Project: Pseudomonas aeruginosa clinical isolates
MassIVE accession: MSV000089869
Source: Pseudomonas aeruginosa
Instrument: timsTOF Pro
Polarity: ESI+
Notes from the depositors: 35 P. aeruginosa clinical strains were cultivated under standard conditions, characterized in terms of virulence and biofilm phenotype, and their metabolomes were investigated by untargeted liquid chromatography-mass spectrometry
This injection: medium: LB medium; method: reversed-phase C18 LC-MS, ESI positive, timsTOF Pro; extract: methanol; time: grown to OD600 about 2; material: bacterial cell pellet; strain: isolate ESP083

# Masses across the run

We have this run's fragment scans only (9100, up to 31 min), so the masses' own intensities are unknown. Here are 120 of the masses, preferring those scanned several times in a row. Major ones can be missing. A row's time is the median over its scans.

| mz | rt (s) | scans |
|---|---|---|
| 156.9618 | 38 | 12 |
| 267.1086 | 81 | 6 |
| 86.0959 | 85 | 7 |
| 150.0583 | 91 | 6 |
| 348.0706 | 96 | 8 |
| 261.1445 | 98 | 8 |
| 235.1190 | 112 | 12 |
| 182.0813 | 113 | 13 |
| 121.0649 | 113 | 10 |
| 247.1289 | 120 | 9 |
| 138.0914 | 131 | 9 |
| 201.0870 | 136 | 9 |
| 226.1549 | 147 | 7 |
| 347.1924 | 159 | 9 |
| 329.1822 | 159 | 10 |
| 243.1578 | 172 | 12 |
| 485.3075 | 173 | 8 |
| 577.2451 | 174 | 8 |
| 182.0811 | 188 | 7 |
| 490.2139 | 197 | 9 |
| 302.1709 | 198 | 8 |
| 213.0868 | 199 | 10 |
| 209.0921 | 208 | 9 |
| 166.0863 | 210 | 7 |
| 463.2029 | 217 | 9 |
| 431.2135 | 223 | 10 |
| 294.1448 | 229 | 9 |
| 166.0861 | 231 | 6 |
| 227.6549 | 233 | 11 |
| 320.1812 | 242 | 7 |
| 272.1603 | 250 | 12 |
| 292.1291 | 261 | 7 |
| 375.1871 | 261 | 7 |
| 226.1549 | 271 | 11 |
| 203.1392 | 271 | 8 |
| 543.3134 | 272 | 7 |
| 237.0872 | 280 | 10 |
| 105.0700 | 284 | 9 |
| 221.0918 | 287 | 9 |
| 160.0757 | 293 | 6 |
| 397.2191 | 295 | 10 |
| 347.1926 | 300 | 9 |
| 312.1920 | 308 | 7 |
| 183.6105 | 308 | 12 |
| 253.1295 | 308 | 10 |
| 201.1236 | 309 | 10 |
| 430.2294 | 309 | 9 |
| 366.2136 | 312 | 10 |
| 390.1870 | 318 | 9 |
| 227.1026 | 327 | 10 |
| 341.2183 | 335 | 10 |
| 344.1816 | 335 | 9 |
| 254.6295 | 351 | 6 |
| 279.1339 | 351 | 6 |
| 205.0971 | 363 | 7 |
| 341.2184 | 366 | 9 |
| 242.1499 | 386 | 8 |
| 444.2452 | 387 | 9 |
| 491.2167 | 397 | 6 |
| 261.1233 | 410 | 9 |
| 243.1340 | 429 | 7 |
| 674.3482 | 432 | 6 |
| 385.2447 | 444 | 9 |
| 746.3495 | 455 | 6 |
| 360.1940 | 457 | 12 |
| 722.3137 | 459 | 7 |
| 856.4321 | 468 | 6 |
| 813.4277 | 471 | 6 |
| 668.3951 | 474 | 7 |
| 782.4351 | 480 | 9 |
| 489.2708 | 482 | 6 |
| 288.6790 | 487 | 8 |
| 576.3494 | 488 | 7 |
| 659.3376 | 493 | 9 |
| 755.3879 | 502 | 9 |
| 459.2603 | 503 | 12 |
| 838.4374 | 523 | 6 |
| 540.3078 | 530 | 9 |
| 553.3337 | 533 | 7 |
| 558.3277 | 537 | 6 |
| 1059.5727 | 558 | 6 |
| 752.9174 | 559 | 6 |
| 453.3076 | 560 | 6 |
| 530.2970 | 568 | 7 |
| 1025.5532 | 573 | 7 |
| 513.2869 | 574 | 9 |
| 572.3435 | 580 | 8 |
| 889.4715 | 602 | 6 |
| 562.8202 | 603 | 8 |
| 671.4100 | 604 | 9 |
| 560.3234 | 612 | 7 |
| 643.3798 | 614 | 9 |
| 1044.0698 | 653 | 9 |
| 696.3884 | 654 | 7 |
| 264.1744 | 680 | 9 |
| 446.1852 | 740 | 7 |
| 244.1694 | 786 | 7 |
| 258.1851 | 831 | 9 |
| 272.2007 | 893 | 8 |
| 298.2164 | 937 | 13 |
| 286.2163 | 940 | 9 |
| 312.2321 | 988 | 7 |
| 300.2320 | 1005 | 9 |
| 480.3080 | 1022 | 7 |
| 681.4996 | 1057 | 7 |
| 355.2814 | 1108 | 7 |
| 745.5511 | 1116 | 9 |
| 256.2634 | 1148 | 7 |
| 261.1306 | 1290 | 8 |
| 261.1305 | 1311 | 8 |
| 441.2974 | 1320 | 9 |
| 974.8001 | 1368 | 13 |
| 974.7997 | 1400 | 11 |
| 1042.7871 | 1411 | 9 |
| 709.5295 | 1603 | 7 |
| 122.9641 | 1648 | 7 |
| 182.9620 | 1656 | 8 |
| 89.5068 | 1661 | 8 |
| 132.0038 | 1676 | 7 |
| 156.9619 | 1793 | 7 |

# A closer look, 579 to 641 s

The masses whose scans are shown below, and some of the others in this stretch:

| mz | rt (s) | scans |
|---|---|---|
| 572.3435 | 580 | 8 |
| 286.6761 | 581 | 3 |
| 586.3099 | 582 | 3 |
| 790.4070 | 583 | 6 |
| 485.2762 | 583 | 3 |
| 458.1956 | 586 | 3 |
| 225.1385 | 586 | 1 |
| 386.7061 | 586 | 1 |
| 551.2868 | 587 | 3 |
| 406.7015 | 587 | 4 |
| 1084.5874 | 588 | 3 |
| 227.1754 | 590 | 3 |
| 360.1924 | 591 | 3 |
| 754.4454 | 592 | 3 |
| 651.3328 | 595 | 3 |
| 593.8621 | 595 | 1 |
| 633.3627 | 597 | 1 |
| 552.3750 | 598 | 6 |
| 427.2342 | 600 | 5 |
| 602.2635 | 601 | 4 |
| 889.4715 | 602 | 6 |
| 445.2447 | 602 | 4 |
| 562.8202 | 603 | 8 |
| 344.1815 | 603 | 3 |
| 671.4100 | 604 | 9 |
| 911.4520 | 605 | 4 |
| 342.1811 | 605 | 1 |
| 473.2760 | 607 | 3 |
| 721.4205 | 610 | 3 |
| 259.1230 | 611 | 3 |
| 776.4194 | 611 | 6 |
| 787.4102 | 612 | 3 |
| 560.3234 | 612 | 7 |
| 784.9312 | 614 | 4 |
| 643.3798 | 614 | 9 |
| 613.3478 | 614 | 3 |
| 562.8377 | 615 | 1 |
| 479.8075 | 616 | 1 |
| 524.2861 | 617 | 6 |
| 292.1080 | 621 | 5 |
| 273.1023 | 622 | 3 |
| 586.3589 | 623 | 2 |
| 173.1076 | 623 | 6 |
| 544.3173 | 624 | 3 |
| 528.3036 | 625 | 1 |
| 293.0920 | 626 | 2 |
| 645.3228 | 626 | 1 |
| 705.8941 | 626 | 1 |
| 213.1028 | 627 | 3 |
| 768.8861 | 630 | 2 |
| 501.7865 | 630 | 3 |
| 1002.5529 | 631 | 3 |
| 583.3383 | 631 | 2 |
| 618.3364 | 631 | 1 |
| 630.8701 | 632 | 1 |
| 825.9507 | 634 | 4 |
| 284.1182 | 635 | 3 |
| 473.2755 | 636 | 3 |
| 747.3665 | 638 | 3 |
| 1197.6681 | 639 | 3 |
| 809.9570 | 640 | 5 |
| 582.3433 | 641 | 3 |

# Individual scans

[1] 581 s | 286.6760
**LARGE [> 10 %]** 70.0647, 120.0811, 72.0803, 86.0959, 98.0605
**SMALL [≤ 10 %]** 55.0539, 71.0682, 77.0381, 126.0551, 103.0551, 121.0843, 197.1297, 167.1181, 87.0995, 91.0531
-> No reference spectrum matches. No formula scored well. Small ions: 86.0959 C5H12N+, 72.0803 C4H10N+, 70.0647 C4H8N+, 55.0539 C4H7+. Commonly read as 86.0959 (leucine or isoleucine immonium), 70.0647 (proline immonium), though other structures fit.

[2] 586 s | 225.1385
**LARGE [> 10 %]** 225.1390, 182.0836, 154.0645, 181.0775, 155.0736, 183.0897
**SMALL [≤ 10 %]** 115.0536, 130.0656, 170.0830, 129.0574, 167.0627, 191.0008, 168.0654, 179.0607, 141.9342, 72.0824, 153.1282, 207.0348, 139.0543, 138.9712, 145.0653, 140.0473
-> Ion C15H17N2+, likely [M+H]+ of C15H16N2; structure open. This scan alone may not settle the call.
Peak assignments:
m/z 225.1390 C15H17N2+ (precursor)
m/z 182.0836 C12H10N2+•
m/z 170.0830 C11H10N2+•
m/z 155.0736 C11H9N+•
m/z 154.0645 C11H8N+ (loss of C4H9N)
m/z 139.0543 C11H7+ (loss of C4H10N2)
m/z 130.0656 C9H8N+ (loss of C6H9N)
m/z 129.0574 C9H7N+•
m/z 115.0536 C9H7+ (loss of C6H10N2)

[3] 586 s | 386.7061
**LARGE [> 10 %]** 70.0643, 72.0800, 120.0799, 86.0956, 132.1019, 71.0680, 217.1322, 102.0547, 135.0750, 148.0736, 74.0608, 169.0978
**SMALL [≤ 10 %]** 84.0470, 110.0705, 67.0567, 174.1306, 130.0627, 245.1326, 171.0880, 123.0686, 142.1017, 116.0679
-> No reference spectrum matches. No formula scored well. Small ions: 171.0880 C6H11N4O2+, 169.0978 C8H13N2O2+, 132.1019 C6H14NO2+, 102.0547 C4H8NO2+.

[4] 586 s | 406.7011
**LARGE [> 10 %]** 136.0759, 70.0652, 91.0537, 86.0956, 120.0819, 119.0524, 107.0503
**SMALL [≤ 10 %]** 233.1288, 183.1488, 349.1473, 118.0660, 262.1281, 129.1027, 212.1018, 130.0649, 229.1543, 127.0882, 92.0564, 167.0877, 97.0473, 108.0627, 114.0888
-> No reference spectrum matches. No formula scored well. Small ions: 136.0759 C8H10NO+, 130.0649 C9H8N+, 129.1027 C6H13N2O+, 91.0537 C7H7+, 70.0652 C4H8N+. Commonly read as 136.0759 (tyrosine immonium), 91.0537 (benzyl or tropylium), 70.0652 (proline immonium), though other structures fit.

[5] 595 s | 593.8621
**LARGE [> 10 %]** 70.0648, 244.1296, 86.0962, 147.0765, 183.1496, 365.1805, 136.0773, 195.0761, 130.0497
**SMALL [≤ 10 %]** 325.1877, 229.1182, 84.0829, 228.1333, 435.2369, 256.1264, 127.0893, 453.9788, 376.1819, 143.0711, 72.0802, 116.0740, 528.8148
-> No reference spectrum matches. No formula scored well. Small ions: 147.0765 C5H11N2O3+, 130.0497 C5H8NO3+, 86.0962 C5H12N+, 70.0648 C4H8N+. Commonly read as 86.0962 (leucine or isoleucine immonium), 70.0648 (proline immonium), though other structures fit.

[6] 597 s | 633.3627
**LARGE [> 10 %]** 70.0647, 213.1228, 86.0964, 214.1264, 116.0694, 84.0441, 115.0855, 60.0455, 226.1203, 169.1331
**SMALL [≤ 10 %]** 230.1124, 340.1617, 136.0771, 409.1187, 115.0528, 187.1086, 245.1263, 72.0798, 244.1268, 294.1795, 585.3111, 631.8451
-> Best ion formula, uncertain: C31H49N6O8+. The call may need more than this one scan.
Peak assignments:
m/z 340.1617 C14H22N5O5+
m/z 226.1203 C12H18O4+•
m/z 213.1228 C10H17N2O3+
m/z 187.1086 C8H15N2O3+
m/z 169.1331 C9H17N2O+
m/z 86.0964 C5H12N+
m/z 84.0441 C4H6NO+
m/z 72.0798 C4H10N+
m/z 70.0647 C4H8N+

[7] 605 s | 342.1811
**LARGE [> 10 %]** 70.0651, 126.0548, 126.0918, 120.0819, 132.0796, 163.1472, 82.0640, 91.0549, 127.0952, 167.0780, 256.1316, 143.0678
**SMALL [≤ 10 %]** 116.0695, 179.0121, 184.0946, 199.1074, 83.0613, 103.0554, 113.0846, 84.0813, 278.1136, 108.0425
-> Ion C19H24N3O3+, likely [M+H]+ of C19H23N3O3; structure open.
Peak assignments:
m/z 199.1074 C9H15N2O3+ (loss of C10H9N)
m/z 163.1472 C12H19+ (loss of C7H5N3O3)
m/z 126.0918 C7H12NO+
m/z 126.0548 C6H8NO2+
m/z 91.0549 C7H7+
m/z 84.0813 C5H10N+
m/z 83.0613 C4H7N2+
m/z 70.0651 C4H8N+

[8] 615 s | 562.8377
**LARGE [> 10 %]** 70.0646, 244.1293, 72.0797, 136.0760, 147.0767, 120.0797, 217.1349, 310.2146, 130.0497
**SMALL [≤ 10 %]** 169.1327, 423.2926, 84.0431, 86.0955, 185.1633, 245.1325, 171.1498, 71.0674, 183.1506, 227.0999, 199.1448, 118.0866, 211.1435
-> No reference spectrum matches. No formula scored well. Small ions: 171.1498 C9H19N2O+, 147.0767 C5H11N2O3+, 136.0760 C8H10NO+, 130.0497 C5H8NO3+, 118.0866 C5H12NO2+, 70.0646 C4H8N+. Commonly read as 136.0760 (tyrosine immonium), 70.0646 (proline immonium), though other structures fit.

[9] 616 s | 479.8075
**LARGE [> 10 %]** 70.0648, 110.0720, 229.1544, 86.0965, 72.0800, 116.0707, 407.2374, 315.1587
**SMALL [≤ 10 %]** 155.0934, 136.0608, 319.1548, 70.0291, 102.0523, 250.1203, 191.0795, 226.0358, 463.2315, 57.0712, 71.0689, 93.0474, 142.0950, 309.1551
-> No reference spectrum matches. No formula scored well. Small ions: 116.0707 C5H10NO2+, 86.0965 C5H12N+, 70.0648 C4H8N+, 70.0291 C3H4NO+. Commonly read as 86.0965 (leucine or isoleucine immonium), 70.0648 (proline immonium), though other structures fit.

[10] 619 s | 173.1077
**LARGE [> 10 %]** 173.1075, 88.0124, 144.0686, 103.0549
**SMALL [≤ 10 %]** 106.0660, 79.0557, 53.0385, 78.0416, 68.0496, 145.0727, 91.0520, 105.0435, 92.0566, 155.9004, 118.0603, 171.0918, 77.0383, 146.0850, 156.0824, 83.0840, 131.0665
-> Best ion formula, uncertain: C11H13N2+.

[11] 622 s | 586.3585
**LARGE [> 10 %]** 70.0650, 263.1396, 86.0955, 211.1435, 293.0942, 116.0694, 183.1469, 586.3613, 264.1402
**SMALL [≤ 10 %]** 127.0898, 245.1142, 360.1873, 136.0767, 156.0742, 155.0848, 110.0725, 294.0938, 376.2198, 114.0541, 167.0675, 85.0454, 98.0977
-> Ion C31H48N5O6+, likely [M+H]+ of C31H47N5O6; structure open. This scan alone may not settle the call.
Chance of each structure for C31H47N5O6 [M+H]+:
CC(C)CC(N)C(=O)N1CCCC1C(=O)NC(CC(C)C)C(=O)N1CCCC1C(=O)NC(Cc1ccccc1)C(=O)O, p=25%
CCC(C)C(NC(=O)C1CCCN1C(=O)C(N)CC(C)C)C(=O)N1CCCC1C(=O)NC(Cc1ccccc1)C(=O)O (in silico), p=5%
CCC(C)C(N)C(=O)N1CCCC1C(=O)NC(CC(C)C)C(=O)N1CCCC1C(=O)NC(Cc1ccccc1)C(=O)O (in silico), p=3%
other, p=67%
Peak assignments:
m/z 586.3613 C31H48N5O6+ (precursor)
m/z 376.2198 C15H30N5O6+
m/z 360.1873 C14H26N5O6+
m/z 293.0942 C20H11N3+•
m/z 263.1396 C14H19N2O3+
m/z 245.1142 C10H17N2O5+
m/z 211.1435 C11H19N2O2+
m/z 155.0848 C12H11+
m/z 136.0767 C8H10NO+
m/z 114.0541 C5H8NO2+
m/z 86.0955 C5H12N+
m/z 70.0650 C4H8N+

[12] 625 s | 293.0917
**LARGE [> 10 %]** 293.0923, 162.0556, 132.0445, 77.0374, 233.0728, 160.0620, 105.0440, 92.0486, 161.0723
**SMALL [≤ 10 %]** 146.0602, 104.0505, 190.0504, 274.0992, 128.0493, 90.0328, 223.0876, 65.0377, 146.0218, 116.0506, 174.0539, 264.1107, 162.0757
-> Ion C17H13N2O3+, likely [M+H]+ of C17H12N2O3; structure open.

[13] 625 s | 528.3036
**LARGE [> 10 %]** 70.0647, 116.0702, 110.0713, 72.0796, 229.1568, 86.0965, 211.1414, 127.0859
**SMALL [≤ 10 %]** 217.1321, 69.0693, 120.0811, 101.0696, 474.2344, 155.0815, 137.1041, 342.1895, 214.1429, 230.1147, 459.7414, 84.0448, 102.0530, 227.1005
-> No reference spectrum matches. No formula scored well. Small ions: 155.0815 C7H11N2O2+, 120.0811 C8H10N+, 116.0702 C5H10NO2+, 110.0713 C5H8N3+, 86.0965 C5H12N+, 84.0448 C4H6NO+, 70.0647 C4H8N+. Commonly read as 110.0713 (histidine immonium), 86.0965 (leucine or isoleucine immonium), 70.0647 (proline immonium), though other structures fit.

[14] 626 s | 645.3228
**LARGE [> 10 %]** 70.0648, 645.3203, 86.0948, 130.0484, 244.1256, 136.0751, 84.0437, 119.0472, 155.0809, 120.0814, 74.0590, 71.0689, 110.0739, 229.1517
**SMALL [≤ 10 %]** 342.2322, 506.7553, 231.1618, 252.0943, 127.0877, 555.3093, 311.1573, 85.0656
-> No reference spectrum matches. No formula scored well. Small ions: 120.0814 C8H10N+, 70.0648 C4H8N+. Commonly read as 70.0648 (proline immonium), though other structures fit.

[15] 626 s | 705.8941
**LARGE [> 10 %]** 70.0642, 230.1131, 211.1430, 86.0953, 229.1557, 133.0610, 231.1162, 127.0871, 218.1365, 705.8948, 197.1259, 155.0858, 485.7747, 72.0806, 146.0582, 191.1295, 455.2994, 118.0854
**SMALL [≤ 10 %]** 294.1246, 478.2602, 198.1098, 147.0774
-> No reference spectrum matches. No formula scored well. Small ions: 155.0858 C12H11+, 127.0871 C6H11N2O+, 72.0806 C4H10N+.

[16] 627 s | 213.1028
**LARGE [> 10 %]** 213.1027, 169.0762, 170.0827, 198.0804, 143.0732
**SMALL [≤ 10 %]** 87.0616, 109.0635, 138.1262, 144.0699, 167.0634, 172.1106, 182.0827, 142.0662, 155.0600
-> Ion formula C13H13N2O+; adduct and structure open. This scan alone may not settle the call.

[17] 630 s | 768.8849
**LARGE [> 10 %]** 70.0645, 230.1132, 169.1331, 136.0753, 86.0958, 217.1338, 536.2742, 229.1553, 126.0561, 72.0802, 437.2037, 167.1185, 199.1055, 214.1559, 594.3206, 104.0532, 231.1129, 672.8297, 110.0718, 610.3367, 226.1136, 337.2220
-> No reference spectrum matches. No formula scored well. Small ions: 167.1185 C9H15N2O+, 136.0753 C8H10NO+, 72.0802 C4H10N+. Commonly read as 136.0753 (tyrosine immonium), though other structures fit.

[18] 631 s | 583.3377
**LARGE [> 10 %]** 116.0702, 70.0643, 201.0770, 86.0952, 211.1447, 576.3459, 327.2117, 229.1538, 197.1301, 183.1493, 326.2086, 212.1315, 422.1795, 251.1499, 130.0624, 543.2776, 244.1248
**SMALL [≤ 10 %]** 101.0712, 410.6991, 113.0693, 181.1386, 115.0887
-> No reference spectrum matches. No formula scored well. Small ions: 116.0702 C5H10NO2+, 101.0712 C4H9N2O+.

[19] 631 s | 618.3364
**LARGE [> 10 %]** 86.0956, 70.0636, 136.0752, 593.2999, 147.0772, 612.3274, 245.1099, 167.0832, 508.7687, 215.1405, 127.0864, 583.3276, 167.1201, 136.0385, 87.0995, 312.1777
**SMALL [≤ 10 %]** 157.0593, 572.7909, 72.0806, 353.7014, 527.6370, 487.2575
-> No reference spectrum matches. No formula scored well. Small ions: 127.0864 C6H11N2O+, 72.0806 C4H10N+.

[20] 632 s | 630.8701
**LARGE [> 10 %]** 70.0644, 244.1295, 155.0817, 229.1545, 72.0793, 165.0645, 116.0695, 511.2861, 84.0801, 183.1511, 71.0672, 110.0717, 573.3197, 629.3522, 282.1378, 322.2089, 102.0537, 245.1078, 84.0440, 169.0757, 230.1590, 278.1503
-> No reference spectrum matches. No formula scored well. Small ions: 155.0817 C7H11N2O2+, 110.0717 C5H8N3+, 84.0440 C4H6NO+. Commonly read as 110.0717 (histidine immonium), 84.0440 (glutamate or glutamine fragment), though other structures fit.

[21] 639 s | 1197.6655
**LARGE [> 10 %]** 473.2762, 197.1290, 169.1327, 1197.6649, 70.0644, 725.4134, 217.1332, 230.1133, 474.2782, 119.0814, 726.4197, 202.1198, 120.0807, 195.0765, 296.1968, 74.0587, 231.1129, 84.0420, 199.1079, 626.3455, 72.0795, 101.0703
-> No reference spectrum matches. No formula scored well. Small ions: 120.0807 C8H10N+, 119.0814 C4H11N2O2+. Commonly read as 120.0807 (phenylalanine immonium), though other structures fit.

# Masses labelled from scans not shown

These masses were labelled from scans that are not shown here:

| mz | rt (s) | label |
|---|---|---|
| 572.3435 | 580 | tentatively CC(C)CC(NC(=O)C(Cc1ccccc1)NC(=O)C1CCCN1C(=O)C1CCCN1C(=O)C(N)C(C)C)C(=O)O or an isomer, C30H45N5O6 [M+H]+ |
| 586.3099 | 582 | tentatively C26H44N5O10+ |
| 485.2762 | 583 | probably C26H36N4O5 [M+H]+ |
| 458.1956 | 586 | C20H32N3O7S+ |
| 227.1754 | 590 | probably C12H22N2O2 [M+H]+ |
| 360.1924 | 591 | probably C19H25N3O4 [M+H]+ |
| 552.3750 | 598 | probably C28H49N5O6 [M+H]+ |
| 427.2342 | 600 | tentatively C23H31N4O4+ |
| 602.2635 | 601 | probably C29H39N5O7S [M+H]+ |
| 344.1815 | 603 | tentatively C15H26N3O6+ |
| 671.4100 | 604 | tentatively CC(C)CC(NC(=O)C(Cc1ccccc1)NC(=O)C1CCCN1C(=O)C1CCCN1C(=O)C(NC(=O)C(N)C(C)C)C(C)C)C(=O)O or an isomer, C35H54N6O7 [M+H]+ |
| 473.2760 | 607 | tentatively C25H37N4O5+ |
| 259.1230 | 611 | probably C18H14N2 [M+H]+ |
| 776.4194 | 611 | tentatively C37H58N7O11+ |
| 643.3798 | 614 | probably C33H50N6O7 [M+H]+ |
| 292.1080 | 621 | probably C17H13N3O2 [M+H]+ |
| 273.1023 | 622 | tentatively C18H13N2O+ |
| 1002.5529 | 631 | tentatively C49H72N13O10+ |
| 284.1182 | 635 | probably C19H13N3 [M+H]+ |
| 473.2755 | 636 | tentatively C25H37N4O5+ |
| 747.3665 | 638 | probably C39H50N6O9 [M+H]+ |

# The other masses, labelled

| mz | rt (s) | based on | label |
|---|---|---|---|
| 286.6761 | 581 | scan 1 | unlabelled |
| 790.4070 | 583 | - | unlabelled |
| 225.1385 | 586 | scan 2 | probably C15H16N2 [M+H]+ |
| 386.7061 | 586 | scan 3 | unlabelled |
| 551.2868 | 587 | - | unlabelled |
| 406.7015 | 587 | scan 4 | unlabelled |
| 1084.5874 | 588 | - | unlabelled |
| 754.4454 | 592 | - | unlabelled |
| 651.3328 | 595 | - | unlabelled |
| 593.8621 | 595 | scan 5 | unlabelled |
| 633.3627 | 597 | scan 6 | tentatively C31H49N6O8+ |
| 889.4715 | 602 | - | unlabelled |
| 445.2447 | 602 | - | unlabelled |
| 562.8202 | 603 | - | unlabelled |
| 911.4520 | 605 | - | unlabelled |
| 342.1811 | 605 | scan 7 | probably C19H23N3O3 [M+H]+ |
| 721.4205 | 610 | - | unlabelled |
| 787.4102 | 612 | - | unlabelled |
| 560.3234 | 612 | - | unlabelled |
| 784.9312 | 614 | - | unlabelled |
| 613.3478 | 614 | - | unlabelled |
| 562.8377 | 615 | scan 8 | unlabelled |
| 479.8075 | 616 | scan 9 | unlabelled |
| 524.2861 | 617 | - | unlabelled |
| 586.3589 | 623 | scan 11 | probably C31H47N5O6 [M+H]+ |
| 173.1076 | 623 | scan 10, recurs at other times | tentatively C11H13N2+ (perhaps background, or a peak's tail) |
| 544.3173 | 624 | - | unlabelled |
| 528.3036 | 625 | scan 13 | unlabelled |
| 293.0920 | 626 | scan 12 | probably C17H12N2O3 [M+H]+ |
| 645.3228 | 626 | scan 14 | unlabelled |
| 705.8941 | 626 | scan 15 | unlabelled |
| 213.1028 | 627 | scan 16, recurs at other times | probably C13H13N2O+ (perhaps background, or a peak's tail) |
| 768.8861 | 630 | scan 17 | unlabelled |
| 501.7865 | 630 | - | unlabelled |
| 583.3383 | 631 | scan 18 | unlabelled |
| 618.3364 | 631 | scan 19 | unlabelled |
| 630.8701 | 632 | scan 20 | unlabelled |
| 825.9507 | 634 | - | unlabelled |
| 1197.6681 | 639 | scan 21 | unlabelled |
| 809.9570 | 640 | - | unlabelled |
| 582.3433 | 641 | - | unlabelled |